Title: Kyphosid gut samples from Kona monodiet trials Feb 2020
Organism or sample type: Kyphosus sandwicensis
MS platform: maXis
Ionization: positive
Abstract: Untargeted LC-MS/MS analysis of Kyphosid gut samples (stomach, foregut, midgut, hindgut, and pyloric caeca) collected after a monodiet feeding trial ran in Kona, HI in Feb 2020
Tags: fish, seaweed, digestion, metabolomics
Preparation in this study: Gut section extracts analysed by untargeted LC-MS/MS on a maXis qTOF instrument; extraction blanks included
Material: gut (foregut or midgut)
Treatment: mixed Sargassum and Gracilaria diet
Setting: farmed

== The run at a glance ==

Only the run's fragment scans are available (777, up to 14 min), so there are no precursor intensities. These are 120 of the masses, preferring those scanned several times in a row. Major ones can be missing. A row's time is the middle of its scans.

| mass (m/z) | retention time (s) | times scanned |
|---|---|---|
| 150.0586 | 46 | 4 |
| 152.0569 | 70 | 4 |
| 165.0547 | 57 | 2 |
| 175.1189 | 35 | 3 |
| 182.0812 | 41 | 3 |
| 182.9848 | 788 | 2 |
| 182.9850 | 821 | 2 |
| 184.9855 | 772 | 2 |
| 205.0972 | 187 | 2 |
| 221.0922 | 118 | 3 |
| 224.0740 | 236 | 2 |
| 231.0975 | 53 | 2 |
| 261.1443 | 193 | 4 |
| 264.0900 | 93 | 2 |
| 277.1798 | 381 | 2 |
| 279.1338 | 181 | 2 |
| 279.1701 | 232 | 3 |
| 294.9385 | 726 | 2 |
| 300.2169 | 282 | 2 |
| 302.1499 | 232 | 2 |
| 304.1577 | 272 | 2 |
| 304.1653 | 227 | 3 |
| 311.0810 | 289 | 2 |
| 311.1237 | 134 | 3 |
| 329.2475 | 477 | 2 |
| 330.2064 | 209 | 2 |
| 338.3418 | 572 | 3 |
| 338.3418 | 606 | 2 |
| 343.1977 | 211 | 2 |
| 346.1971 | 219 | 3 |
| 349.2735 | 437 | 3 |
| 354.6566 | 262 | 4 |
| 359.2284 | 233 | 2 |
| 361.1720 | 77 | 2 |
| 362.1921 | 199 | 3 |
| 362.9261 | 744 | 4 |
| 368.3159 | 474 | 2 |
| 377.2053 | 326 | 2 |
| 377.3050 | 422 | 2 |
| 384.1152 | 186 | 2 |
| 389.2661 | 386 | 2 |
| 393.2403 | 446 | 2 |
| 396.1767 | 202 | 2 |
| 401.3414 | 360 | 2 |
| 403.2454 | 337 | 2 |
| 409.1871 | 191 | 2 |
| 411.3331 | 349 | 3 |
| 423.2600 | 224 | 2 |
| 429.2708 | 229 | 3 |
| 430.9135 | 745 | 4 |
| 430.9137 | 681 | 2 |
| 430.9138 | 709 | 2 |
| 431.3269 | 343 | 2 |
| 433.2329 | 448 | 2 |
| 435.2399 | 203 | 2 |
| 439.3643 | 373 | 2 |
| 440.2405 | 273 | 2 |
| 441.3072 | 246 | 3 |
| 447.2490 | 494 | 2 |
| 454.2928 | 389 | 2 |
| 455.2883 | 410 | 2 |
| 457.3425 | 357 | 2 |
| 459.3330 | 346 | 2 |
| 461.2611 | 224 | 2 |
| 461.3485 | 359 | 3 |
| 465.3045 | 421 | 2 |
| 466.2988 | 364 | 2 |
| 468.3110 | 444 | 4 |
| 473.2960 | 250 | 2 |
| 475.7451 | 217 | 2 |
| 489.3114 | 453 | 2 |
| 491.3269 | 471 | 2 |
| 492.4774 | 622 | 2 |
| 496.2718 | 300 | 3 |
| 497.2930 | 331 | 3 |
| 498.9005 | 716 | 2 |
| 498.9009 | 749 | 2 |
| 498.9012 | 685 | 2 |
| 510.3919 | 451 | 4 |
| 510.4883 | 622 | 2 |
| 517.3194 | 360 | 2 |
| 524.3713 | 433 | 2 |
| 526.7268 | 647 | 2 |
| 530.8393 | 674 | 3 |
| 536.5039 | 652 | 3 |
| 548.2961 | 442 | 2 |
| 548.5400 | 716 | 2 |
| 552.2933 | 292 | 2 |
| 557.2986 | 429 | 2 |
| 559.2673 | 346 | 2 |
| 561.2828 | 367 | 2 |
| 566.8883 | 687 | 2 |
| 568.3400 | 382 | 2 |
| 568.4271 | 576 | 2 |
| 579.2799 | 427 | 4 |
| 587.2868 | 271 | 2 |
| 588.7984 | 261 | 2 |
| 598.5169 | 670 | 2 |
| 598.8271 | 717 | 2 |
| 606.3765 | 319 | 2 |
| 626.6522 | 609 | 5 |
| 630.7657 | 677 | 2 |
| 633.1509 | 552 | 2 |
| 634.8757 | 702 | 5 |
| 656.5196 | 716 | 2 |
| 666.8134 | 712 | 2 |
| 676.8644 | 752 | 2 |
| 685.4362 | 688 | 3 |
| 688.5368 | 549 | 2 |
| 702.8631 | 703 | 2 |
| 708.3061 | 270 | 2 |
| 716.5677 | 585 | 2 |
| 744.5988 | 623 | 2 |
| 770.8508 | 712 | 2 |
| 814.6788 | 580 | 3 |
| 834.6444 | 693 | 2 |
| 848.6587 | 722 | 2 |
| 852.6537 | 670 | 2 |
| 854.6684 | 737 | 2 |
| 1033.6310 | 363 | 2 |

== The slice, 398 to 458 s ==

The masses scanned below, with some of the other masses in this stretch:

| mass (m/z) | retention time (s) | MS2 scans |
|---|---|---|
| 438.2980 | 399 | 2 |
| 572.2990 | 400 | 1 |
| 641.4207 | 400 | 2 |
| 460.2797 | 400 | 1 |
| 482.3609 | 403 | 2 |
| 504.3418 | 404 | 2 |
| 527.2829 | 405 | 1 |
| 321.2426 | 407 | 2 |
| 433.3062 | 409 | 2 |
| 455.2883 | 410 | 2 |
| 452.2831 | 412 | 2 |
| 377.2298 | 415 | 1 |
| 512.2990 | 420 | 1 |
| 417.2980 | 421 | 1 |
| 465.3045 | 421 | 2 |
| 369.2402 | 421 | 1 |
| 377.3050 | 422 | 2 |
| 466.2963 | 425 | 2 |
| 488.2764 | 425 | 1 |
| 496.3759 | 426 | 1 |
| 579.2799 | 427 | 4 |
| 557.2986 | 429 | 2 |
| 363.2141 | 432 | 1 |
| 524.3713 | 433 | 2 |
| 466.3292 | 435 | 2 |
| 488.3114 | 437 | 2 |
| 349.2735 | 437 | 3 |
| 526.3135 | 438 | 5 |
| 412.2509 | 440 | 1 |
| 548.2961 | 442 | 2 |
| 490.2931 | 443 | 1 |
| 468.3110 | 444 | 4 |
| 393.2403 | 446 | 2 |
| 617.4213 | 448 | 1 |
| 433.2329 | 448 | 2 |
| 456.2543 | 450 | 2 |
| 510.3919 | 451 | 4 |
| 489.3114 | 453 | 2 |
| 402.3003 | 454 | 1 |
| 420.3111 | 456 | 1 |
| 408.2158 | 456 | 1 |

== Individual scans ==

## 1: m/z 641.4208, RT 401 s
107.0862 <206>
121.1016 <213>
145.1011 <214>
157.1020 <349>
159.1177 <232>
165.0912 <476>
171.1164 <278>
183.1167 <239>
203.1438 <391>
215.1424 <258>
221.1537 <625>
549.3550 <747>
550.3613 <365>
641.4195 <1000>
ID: Ion C42H57O5+, likely [M+H]+ of C42H56O5; structure open. This scan alone may not settle the call.
Assigned peaks: 641.4195: precursor | 221.1537: C14H21O2+ | 203.1438: C14H19O+ | 183.1167: C14H15+ | 171.1164: C13H15+ | 165.0912: C10H13O2+ | 159.1177: C12H15+ | 157.1020: C12H13+ | 145.1011: C11H13+ | 121.1016: C9H13+ | 107.0862: C8H11+
Possible structures for C42H58O6 [M+H-H2O]+ (probability): Fucoxanthin, CC(=O)OC1CC(C)(C)C(=C=CC(C)=CC=CC(C)=CC=CC=C(C)C=CC=C(C)C(=O)CC23OC2(C)CC(O)CC3(C)C)C(C)(O)C1, p=18% | not listed, p=82%

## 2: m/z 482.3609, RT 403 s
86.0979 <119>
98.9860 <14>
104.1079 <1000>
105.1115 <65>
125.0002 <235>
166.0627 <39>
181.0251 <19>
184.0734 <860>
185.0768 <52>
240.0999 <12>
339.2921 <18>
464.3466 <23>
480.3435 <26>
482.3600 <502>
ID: Probably LPC O-16:0, C24H52NO6P, as [M+H]+.
Assigned peaks: 482.3600: precursor | 184.0734: C5H15NO4P+ | 125.0002: C2H6O4P+ | 104.1079: C5H14NO+

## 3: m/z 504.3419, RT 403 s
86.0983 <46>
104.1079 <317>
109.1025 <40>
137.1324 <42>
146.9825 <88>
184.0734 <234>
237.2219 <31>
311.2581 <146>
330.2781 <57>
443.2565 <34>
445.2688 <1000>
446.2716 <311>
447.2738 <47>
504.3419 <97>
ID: Appears at about the same time as scan 2, and the two masses fit one molecule, C24H52NO6P, as [M+H]+ there and [M+Na]+ here. Tentatively the lipid LPC O-16:0 (C24H52NO6P, [M+Na]+).
Assigned peaks: 504.3419: precursor | 445.2688: C21H43NaO6P+ (C3H9N lost) | 311.2581: C19H35O3+ | 146.9825: C2H5NaO4P+ | 137.1324: C10H17+ | 104.1079: C5H14NO+

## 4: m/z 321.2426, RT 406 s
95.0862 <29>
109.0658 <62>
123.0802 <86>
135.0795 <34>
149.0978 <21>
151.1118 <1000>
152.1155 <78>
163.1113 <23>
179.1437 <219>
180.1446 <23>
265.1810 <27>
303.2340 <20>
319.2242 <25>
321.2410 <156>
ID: Ion C20H33O3+, likely [M+H]+ of C20H32O3; structure open.
Assigned peaks: 321.2410: precursor | 179.1437: C12H19O+ (C8H14O2 lost) | 151.1118: C10H15O+ (C10H18O2 lost) | 123.0802: C8H11O+ (C12H22O2 lost) | 109.0658: C7H9O+
Possible structures for C20H32O3 [M+H]+ (probability): 11-(3,4-dimethyl-5-propylfuran-2-yl)undec-10-enoic acid, CCCc1oc(C=CCCCCCCCCC(=O)O)c(C)c1C, p=59% | not listed, p=41%

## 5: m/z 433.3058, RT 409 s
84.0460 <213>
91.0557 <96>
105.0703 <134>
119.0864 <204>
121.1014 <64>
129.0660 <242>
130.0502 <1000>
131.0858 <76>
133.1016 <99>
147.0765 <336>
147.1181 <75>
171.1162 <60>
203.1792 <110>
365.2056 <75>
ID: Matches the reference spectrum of FA 20:4 amide of glutamine: C25H40N2O4, ion [M+H]+.
Assigned peaks: 203.1792: C15H23+ | 171.1162: C13H15+ | 147.1181: C11H15+ | 147.0765: C5H11N2O3+ | 133.1016: C10H13+ | 131.0858: C10H11+ | 130.0502: C5H8NO3+ | 129.0660: C5H9N2O2+ | 121.1014: C9H13+ | 119.0864: C9H11+ | 105.0703: C8H9+

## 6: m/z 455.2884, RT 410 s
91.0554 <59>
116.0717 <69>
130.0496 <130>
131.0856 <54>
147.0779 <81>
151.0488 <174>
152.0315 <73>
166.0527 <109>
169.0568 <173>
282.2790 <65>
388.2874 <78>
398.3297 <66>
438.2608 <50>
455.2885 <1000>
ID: Comes out with scan 5, and the two masses fit one molecule, C25H40N2O4, as [M+H]+ there and [M+Na]+ here. Tentatively the lipid FA 20:4 amide of glutamine (C25H40N2O4, [M+Na]+). This ion alone may not settle the call.
Assigned peaks: 455.2885: precursor | 282.2790: C18H36NO+ (C7H4NNaO3 lost) | 166.0527: C11H6N2+• | 152.0315: C5H7NNaO3+ | 151.0488: C5H8N2NaO2+ | 147.0779: C8H12NaO+ | 131.0856: C10H11+ | 130.0496: C5H8NO3+ | 116.0717: C5H10NO2+ | 91.0554: C7H7+

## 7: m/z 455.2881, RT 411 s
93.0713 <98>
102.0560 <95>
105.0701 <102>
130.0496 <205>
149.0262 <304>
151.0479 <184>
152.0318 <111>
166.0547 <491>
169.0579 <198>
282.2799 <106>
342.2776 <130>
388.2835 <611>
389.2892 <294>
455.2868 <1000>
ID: Comes out with scan 5, and the two masses fit one molecule, C25H40N2O4, as [M+H]+ there and [M+Na]+ here. Tentatively the lipid FA 20:4 amide of glutamine (C25H40N2O4, [M+Na]+). This ion alone may not settle the call.
Assigned peaks: 455.2868: precursor | 388.2835: C22H39NNaO3+ (C3HNO lost) | 342.2776: C21H37NNaO+ (C4H3NO3 lost) | 282.2799: C18H36NO+ (C7H4NNaO3 lost) | 169.0579: C5H10N2NaO3+ | 152.0318: C5H7NNaO3+ | 151.0479: C5H8N2NaO2+ | 130.0496: C5H8NO3+ | 105.0701: C8H9+ | 102.0560: C4H8NO2+

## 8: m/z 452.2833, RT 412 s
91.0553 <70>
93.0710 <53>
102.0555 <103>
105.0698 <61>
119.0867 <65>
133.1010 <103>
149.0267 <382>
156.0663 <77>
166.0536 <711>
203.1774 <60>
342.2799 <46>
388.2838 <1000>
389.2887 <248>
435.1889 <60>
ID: Ion C25H42NO4S+, likely [M+H]+ of C25H41NO4S; structure open. Class: Carboxylic acids and derivatives.
Assigned peaks: 342.2799: C23H36NO+ (C2H6O3S lost) | 166.0536: C5H12NO3S+ | 156.0663: C7H10NO3+ | 149.0267: C5H9O3S+ | 133.1010: C10H13+ | 119.0867: C9H11+ | 105.0698: C8H9+ | 102.0555: C4H8NO2+ | 93.0710: C7H9+ | 91.0553: C7H7+

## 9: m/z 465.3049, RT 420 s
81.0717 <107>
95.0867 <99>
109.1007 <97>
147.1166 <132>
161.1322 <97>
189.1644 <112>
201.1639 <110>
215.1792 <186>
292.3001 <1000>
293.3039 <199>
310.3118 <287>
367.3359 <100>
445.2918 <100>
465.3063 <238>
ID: Best ion formula, uncertain: C27H45O4S+. This scan alone may not settle the call.

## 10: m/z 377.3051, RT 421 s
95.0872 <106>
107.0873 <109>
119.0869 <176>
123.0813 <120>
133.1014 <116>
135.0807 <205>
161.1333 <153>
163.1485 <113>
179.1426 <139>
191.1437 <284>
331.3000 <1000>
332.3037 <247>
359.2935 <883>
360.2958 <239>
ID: Ion C24H41O3+, likely [M+H]+ of C24H40O3; structure open.
Assigned peaks: 331.3000: C23H39O+ (CH2O2 lost) | 191.1437: C13H19O+ (C11H22O2 lost) | 179.1426: C12H19O+ (C12H22O2 lost) | 163.1485: C12H19+ | 161.1333: C12H17+ | 135.0807: C9H11O+ | 133.1014: C10H13+ | 123.0813: C8H11O+
Possible structures for C24H40O3 [M+H]+ (probability): CCCCCc1oc(C=CCCCCCCCCCCC(=O)O)c(C)c1C (in silico), p=12% | not listed, p=88%

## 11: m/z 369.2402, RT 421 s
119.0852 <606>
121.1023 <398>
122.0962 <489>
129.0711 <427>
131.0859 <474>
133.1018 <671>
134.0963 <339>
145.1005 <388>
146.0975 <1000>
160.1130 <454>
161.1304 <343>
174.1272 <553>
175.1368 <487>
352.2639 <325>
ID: Best ion formula, uncertain: C17H38O6P+. Possibly formed in the source.

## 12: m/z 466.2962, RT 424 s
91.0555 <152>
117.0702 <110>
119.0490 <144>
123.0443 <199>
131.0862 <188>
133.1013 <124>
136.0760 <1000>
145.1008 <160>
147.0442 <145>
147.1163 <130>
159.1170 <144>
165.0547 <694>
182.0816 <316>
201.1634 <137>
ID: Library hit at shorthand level: FA 20:5 amide of tyrosine | C29H39NO4 | [M+H]+. The chain is known only by its carbons and double bonds.
Assigned peaks: 201.1634: C15H21+ | 182.0816: C9H12NO3+ | 165.0547: C9H9O3+ | 159.1170: C12H15+ | 147.1163: C11H15+ | 147.0442: C9H7O2+ | 145.1008: C11H13+ | 136.0760: C8H10NO+ | 133.1013: C10H13+ | 131.0862: C10H11+ | 123.0443: C7H7O2+ | 119.0490: C8H7O+ | 117.0702: C9H9+

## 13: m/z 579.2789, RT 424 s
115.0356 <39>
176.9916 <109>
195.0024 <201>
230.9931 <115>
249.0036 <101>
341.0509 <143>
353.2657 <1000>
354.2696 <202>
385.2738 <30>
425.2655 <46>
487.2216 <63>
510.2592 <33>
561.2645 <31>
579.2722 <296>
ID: Probably SQMG 16:0, C25H48O11S, as [M+Na]+.
Assigned peaks: 487.2216: C20H39O11S+ (C5H9Na lost) | 353.2657: C19H38NaO4+ | 341.0509: C9H18NaO10S+

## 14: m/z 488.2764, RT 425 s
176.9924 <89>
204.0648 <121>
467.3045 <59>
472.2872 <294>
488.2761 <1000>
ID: Comes out with scan 12, and together they fit one molecule, C29H39NO4, as [M+H]+ there and [M+Na]+ here. That would make the ion C29H39NNaO4+.

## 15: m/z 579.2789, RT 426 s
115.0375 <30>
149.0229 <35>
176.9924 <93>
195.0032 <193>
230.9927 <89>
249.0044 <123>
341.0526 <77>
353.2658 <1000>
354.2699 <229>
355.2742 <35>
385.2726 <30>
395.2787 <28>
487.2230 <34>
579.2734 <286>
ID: Probably SQMG 16:0, C25H48O11S, as [M+Na]+.
Assigned peaks: 353.2658: C19H38NaO4+ | 341.0526: C9H18NaO10S+

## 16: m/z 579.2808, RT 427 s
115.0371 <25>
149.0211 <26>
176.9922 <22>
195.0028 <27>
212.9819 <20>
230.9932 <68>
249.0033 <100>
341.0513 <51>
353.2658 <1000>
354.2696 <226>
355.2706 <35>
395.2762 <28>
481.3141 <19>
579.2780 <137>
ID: Probably SQMG 16:0, C25H48O11S, as [M+Na]+.
Assigned peaks: 579.2780: precursor | 353.2658: C19H38NaO4+ | 341.0513: C9H18NaO10S+

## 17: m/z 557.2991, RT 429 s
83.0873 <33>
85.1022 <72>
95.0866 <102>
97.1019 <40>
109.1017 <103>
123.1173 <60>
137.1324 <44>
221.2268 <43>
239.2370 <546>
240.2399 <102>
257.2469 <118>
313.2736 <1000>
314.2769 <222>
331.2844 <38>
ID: Comes out with scan 13, and together they fit one molecule, C25H48O11S, as [M+Na]+ there and [M+H]+ here. Tentatively the lipid SQMG 16:0 (C25H48O11S, [M+H]+).
Assigned peaks: 313.2736: C19H37O3+ | 239.2370: C16H31O+ | 221.2268: C16H29+ | 137.1324: C10H17+ | 123.1173: C9H15+ | 109.1017: C8H13+ | 97.1019: C7H13+ | 95.0866: C7H11+ | 85.1022: C6H13+

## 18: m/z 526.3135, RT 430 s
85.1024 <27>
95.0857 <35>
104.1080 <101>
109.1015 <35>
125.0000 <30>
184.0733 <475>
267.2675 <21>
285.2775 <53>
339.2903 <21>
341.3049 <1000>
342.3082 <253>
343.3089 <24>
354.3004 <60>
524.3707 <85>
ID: Tentatively the lipid LPS 18:0 (C24H48NO9P, [M+H]+).
Assigned peaks: 354.3004: C21H40NO3+ (C3H9O6P lost) | 341.3049: C21H41O3+ (C3H8NO6P lost) | 184.0733: C5H15NO4P+ | 104.1080: C5H14NO+

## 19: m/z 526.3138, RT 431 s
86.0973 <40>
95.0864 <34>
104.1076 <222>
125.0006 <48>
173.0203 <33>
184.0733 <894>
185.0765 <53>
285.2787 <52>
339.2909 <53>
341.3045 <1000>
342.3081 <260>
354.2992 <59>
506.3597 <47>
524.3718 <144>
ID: Ion formula C24H49NO9P+; adduct and structure open.

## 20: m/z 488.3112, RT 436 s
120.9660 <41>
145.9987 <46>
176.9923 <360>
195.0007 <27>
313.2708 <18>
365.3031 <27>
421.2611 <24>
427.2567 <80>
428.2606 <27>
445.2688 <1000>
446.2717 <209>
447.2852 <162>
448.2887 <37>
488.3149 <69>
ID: Probably LPE O-18:1, C23H48NO6P, as [M+Na]+.
Assigned peaks: 488.3149: precursor | 447.2852: C21H45NaO6P+ (C2H3N lost) | 445.2688: C21H43NaO6P+ (C2H5N lost) | 176.9923: C3H7NaO5P+ | 145.9987: C2H6NNaO3P+

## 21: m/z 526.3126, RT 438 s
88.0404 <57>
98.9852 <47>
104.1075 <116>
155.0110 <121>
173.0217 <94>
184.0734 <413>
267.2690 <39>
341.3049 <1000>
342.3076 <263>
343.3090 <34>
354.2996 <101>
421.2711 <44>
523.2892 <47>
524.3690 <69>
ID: Tentatively the lipid LPS 18:0 (C24H48NO9P, [M+H]+).
Assigned peaks: 421.2711: C21H42O6P+ (C3H7NO3 lost) | 341.3049: C21H41O3+ (C3H8NO6P lost) | 184.0734: C5H15NO4P+ | 173.0217: C3H10O6P+ | 155.0110: C3H8O5P+ | 104.1075: C5H14NO+ | 98.9852: H4O4P+ | 88.0404: C3H6NO2+

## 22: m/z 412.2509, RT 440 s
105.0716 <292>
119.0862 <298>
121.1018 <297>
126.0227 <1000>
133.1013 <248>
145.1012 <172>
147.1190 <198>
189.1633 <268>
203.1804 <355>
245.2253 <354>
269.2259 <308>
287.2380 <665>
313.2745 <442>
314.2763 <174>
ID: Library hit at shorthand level: FA 20:4 amide of taurine | C22H37NO4S | [M+H]+. (N-acyl amide).
Assigned peaks: 287.2380: C20H31O+ (C2H7NO3S lost) | 203.1804: C15H23+ | 189.1633: C14H21+ | 145.1012: C11H13+ | 133.1013: C10H13+ | 126.0227: C2H8NO3S+ | 121.1018: C9H13+ | 119.0862: C9H11+

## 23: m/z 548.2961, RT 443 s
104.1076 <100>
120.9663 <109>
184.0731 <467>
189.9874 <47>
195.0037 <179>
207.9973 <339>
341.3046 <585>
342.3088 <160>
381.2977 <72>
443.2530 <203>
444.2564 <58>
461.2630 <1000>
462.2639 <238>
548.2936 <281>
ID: This mass peaks at the same time as that of scan 18, and the two masses fit one molecule, C24H48NO9P, as [M+H]+ there and [M+Na]+ here. The ion is then C24H48NNaO9P+.
Assigned peaks: 548.2936: precursor | 443.2530: C21H41NaO6P+ (C3H7NO3 lost) | 381.2977: C21H42NaO4+ (C3H6NO5P lost) | 341.3046: C21H41O3+ | 195.0037: C3H9NaO6P+ | 189.9874: C3H6NNaO5P+ | 104.1076: C5H14NO+

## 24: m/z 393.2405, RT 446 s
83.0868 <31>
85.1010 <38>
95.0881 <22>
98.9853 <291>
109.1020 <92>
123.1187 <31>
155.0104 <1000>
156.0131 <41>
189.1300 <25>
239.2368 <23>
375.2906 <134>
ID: Ion formula C19H38O6P+; adduct and structure open. Class: Glycerophospholipids.
Assigned peaks: 155.0104: C3H8O5P+ | 109.1020: C8H13+ | 98.9853: H4O4P+

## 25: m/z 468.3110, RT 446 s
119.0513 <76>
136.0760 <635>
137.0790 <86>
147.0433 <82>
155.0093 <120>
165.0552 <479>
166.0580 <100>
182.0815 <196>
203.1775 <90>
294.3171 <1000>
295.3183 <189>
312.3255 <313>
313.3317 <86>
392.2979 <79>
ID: Tentatively the lipid FA 20:4 amide of tyrosine (C29H41NO4, [M+H]+).

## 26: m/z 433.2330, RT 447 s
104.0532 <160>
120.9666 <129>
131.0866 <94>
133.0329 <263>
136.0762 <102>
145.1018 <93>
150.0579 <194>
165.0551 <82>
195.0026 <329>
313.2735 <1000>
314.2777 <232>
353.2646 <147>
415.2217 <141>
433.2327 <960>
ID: Ion formula C19H39NaO7P+; adduct and structure open.

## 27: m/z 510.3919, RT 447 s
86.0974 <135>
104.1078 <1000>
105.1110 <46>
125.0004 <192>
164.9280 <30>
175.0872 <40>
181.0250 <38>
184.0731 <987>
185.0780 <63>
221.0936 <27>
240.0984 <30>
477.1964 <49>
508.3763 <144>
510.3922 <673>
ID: Probably LPC O-18:0, C26H56NO6P, as [M+H]+.
Assigned peaks: 510.3922: precursor | 184.0731: C5H15NO4P+ | 125.0004: C2H6O4P+ | 104.1078: C5H14NO+ | 86.0974: C5H12N+

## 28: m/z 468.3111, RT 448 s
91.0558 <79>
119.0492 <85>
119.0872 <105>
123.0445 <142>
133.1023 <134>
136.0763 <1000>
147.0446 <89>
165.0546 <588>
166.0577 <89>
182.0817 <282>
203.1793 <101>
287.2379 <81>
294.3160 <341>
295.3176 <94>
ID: Tentatively the lipid FA 20:4 amide of tyrosine (C29H41NO4, [M+H]+).
Assigned peaks: 287.2379: C20H31O+ (C9H11NO3 lost) | 203.1793: C15H23+ | 182.0817: C9H12NO3+ | 165.0546: C9H9O3+ | 147.0446: C9H7O2+ | 136.0763: C8H10NO+ | 133.1023: C10H13+ | 123.0445: C7H7O2+ | 119.0492: C8H7O+

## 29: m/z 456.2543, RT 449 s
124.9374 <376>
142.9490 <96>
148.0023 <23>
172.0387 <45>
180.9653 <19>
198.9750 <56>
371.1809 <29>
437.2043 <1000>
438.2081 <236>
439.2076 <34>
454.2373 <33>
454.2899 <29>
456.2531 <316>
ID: Ion formula C25H39NNaO3S+; adduct and structure open. This ion alone may not settle the call. Some main peaks are unassigned, so the spectrum may be mixed.

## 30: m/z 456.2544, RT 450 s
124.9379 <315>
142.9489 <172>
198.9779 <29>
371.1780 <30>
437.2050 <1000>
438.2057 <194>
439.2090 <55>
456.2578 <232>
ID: Ion formula C25H39NNaO3S+; adduct and structure open. This ion alone may not settle the call. Some main peaks are unassigned, so the spectrum may be mixed.

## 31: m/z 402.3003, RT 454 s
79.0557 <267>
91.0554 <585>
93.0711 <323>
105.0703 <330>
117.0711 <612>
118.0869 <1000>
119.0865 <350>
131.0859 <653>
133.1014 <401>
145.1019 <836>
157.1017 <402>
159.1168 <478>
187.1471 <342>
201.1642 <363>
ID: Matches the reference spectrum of FA 20:5 amide of valine: C25H39NO3, ion [M+H]+. Double-bond position and branching are not determined.
Assigned peaks: 201.1642: C15H21+ | 159.1168: C12H15+ | 157.1017: C12H13+ | 145.1019: C11H13+ | 133.1014: C10H13+ | 131.0859: C10H11+ | 119.0865: C9H11+ | 118.0869: C5H12NO2+ | 117.0711: C9H9+ | 105.0703: C8H9+ | 91.0554: C7H7+

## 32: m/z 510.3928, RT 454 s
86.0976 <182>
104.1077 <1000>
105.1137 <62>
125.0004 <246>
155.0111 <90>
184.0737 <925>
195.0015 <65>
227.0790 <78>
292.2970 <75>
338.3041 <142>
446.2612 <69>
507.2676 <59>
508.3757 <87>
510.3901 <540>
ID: Probably LPC O-18:0, C26H56NO6P, as [M+H]+.
Assigned peaks: 510.3901: precursor | 184.0737: C5H15NO4P+ | 155.0111: C3H8O5P+ | 125.0004: C2H6O4P+ | 104.1077: C5H14NO+ | 86.0976: C5H12N+

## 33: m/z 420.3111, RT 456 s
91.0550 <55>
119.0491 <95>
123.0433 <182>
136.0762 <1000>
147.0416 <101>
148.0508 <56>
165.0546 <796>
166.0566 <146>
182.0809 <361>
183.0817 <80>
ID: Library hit: Tyr-C16:0; C25H41NO4; [M+H]+; CCCCCCCCCCCCCCCC(=O)NC(Cc1ccc(O)cc1)C(=O)O. Chain isomers are possible.
Assigned peaks: 182.0809: C9H12NO3+ | 165.0546: C9H9O3+ | 136.0762: C8H10NO+ | 119.0491: C8H7O+ | 91.0550: C7H7+

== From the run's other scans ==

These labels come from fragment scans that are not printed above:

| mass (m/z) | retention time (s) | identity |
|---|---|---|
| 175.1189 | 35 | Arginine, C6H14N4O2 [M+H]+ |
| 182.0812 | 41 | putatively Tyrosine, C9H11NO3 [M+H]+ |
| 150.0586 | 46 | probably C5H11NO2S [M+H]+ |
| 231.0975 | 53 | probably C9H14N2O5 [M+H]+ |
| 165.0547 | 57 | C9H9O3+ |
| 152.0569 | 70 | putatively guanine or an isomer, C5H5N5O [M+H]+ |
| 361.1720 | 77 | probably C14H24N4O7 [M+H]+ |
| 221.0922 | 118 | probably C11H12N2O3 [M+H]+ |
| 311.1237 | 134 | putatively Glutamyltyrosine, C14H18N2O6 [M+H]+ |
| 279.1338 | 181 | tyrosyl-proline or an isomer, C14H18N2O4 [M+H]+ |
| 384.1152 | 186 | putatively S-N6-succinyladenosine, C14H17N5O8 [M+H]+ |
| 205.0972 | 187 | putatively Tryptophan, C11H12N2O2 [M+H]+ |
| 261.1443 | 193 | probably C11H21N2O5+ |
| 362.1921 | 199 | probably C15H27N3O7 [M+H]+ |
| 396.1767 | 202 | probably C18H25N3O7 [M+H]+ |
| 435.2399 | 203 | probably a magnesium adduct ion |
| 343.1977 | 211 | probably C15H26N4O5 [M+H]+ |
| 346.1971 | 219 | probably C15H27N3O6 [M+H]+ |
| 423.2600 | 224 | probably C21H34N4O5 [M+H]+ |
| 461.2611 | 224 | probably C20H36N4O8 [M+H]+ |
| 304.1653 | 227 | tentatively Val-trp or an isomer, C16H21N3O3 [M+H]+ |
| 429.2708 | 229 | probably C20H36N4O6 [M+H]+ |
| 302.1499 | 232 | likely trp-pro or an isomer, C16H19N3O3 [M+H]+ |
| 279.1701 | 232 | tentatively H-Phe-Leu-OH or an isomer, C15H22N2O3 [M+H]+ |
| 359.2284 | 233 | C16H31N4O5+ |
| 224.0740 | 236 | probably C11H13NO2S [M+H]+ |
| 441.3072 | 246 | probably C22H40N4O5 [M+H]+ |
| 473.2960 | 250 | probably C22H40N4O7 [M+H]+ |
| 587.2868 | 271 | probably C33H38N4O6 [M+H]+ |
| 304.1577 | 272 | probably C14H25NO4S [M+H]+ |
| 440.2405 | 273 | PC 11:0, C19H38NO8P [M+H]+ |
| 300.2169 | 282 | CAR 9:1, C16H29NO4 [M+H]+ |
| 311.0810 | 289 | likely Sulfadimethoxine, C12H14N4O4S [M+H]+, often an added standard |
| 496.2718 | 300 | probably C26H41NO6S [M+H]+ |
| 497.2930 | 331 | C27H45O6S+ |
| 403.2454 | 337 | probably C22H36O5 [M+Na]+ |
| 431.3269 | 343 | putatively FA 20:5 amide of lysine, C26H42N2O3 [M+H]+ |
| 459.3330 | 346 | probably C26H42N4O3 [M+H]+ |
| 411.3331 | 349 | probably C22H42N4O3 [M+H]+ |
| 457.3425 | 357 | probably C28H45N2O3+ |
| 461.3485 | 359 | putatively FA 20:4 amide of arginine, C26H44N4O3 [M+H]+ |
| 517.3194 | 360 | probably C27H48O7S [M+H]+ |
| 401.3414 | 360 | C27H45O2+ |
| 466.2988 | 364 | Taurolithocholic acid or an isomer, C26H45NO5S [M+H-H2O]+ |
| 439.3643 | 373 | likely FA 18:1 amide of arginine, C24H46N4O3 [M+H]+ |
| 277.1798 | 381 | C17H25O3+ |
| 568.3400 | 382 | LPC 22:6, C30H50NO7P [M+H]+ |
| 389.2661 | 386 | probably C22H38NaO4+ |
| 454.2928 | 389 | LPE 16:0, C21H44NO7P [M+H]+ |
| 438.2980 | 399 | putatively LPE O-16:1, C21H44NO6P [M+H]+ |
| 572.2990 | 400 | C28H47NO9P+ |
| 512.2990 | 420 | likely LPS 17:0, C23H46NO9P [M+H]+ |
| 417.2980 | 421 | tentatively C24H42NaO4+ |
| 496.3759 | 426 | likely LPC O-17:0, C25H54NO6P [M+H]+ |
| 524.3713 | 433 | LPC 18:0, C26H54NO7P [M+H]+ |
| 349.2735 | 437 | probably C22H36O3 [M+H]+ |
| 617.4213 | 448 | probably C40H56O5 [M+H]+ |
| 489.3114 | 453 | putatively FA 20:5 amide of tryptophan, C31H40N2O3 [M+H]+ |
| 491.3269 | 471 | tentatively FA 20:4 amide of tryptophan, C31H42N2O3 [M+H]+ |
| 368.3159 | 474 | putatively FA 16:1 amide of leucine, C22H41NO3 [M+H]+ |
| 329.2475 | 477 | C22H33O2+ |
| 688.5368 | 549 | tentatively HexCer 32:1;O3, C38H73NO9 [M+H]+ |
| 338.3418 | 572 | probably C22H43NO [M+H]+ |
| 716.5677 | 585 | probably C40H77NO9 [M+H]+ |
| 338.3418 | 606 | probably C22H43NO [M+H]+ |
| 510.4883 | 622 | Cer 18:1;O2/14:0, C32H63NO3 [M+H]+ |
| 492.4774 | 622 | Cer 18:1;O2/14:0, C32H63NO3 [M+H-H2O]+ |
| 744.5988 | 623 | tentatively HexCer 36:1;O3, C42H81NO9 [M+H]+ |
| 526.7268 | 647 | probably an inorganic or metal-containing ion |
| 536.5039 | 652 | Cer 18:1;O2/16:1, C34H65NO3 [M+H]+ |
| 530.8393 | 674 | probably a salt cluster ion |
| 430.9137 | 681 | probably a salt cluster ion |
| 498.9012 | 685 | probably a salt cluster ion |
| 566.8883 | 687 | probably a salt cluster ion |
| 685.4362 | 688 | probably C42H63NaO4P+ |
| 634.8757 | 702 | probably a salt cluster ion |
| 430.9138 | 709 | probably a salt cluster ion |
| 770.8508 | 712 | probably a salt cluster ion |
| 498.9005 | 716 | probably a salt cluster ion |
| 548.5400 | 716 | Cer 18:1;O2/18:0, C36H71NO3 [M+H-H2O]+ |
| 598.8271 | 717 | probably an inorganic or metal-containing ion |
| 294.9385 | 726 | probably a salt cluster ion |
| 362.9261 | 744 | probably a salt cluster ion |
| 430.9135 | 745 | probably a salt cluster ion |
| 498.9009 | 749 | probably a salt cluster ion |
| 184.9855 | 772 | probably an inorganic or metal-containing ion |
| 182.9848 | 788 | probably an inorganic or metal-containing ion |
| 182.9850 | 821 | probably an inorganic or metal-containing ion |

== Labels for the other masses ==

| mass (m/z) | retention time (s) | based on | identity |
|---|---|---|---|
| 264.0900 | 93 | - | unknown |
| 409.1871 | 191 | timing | probably [2M+H]+ of the molecule that gives 205.0972 (putatively Tryptophan) |
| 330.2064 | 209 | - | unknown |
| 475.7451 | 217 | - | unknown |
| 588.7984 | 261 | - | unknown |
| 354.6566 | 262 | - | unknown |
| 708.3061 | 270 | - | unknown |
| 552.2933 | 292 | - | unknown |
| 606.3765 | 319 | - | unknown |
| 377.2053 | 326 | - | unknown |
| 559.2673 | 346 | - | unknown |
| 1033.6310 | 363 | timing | probably [2M+H]+ of the molecule that gives 517.3194 (C27H48O7S) |
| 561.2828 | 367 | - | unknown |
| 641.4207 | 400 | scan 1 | probably C42H56O5 [M+H]+ |
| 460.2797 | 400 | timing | probably [M+Na]+ of the molecule that gives 438.2980 (putatively LPE O-16:1) |
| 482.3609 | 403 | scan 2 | likely LPC O-16:0, C24H52NO6P [M+H]+ |
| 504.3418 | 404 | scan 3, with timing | probably [M+Na]+ of the molecule that gives 482.3609 (likely LPC O-16:0) |
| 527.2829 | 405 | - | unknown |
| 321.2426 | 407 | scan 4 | probably C20H32O3 [M+H]+ |
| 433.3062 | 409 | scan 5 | putatively FA 20:4 amide of glutamine, C25H40N2O4 [M+H]+ |
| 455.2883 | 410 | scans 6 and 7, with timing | probably [M+Na]+ of the molecule that gives 433.3062 (putatively FA 20:4 amide of glutamine) |
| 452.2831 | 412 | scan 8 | probably C25H41NO4S [M+H]+ |
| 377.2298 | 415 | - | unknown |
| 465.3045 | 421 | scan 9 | tentatively C27H45O4S+ |
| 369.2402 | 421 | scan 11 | tentatively C17H38O6P+ |
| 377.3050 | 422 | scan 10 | probably C24H40O3 [M+H]+ |
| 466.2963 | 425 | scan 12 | putatively FA 20:5 amide of tyrosine, C29H39NO4 [M+H]+ |
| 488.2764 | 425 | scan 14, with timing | probably [M+Na]+ of the molecule that gives 466.2963 (putatively FA 20:5 amide of tyrosine) |
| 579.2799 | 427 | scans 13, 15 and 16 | likely SQMG 16:0, C25H48O11S [M+Na]+ |
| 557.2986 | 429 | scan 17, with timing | probably [M+H]+ of the molecule that gives 579.2799 (likely SQMG 16:0) |
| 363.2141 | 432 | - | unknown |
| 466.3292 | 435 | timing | probably [M+H]+ of the molecule that gives 488.3114 (likely LPE O-18:1) |
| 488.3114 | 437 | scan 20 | likely LPE O-18:1, C23H48NO6P [M+Na]+ |
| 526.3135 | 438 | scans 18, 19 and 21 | tentatively LPS 18:0, C24H48NO9P [M+H]+ |
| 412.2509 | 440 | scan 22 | putatively FA 20:4 amide of taurine, C22H37NO4S [M+H]+ |
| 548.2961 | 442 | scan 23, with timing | probably [M+Na]+ of the molecule that gives 526.3135 (tentatively LPS 18:0) |
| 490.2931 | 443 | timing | probably [M+Na]+ of the molecule that gives 468.3110 (tentatively FA 20:4 amide of tyrosine) |
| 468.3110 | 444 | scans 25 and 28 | tentatively FA 20:4 amide of tyrosine, C29H41NO4 [M+H]+ |
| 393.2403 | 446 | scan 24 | C19H38O6P+ |
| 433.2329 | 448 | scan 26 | probably C19H39NaO7P+ |
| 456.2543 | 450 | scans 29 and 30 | probably C25H39NNaO3S+ (the spectrum may be mixed) |
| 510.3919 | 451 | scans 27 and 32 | likely LPC O-18:0, C26H56NO6P [M+H]+ |
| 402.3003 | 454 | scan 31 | putatively FA 20:5 amide of valine, C25H39NO3 [M+H]+ |
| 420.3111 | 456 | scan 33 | putatively Tyr-C16:0 or an isomer, C25H41NO4 [M+H]+ |
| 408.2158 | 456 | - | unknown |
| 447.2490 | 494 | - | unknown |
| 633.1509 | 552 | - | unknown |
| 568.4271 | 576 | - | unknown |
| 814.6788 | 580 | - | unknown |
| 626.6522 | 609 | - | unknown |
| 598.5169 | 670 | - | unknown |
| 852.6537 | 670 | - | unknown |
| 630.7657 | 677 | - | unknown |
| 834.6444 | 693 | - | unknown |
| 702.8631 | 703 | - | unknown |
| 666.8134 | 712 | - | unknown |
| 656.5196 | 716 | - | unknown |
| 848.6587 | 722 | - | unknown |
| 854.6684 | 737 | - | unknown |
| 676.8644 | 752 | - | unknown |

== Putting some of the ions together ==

- At 187 s, 2 masses probably come from one molecule, putatively Tryptophan (C11H12N2O2): 205.0972 [M+H]+ and 409.1871 [2M+H]+.
- At 360 s, 2 masses probably come from one molecule, C27H48O7S: 517.3194 [M+H]+ and 1033.6310 [2M+H]+.
- At 399 s, 2 masses probably come from one molecule, putatively LPE O-16:1 (C21H44NO6P): 438.2980 [M+H]+ and 460.2797 [M+Na]+.
- At 403 s, 2 masses probably come from one molecule, likely LPC O-16:0 (C24H52NO6P): 482.3609 [M+H]+ and 504.3418 [M+Na]+.
- At 409 s, 2 masses probably come from one molecule, putatively FA 20:4 amide of glutamine (C25H40N2O4): 433.3062 [M+H]+ and 455.2883 [M+Na]+.
- At 425 s, 2 masses probably come from one molecule, putatively FA 20:5 amide of tyrosine (C29H39NO4): 466.2963 [M+H]+ and 488.2764 [M+Na]+.
- At 427 s, 2 masses probably come from one molecule, likely SQMG 16:0 (C25H48O11S): 579.2799 [M+Na]+ and 557.2986 [M+H]+.
- At 437 s, 2 masses probably come from one molecule, likely LPE O-18:1 (C23H48NO6P): 488.3114 [M+Na]+ and 466.3292 [M+H]+.
- At 438 s, 2 masses probably come from one molecule, tentatively LPS 18:0 (C24H48NO9P): 526.3135 [M+H]+ and 548.2961 [M+Na]+.
- At 444 s, 2 masses probably come from one molecule, tentatively FA 20:4 amide of tyrosine (C29H41NO4): 468.3110 [M+H]+ and 490.2931 [M+Na]+.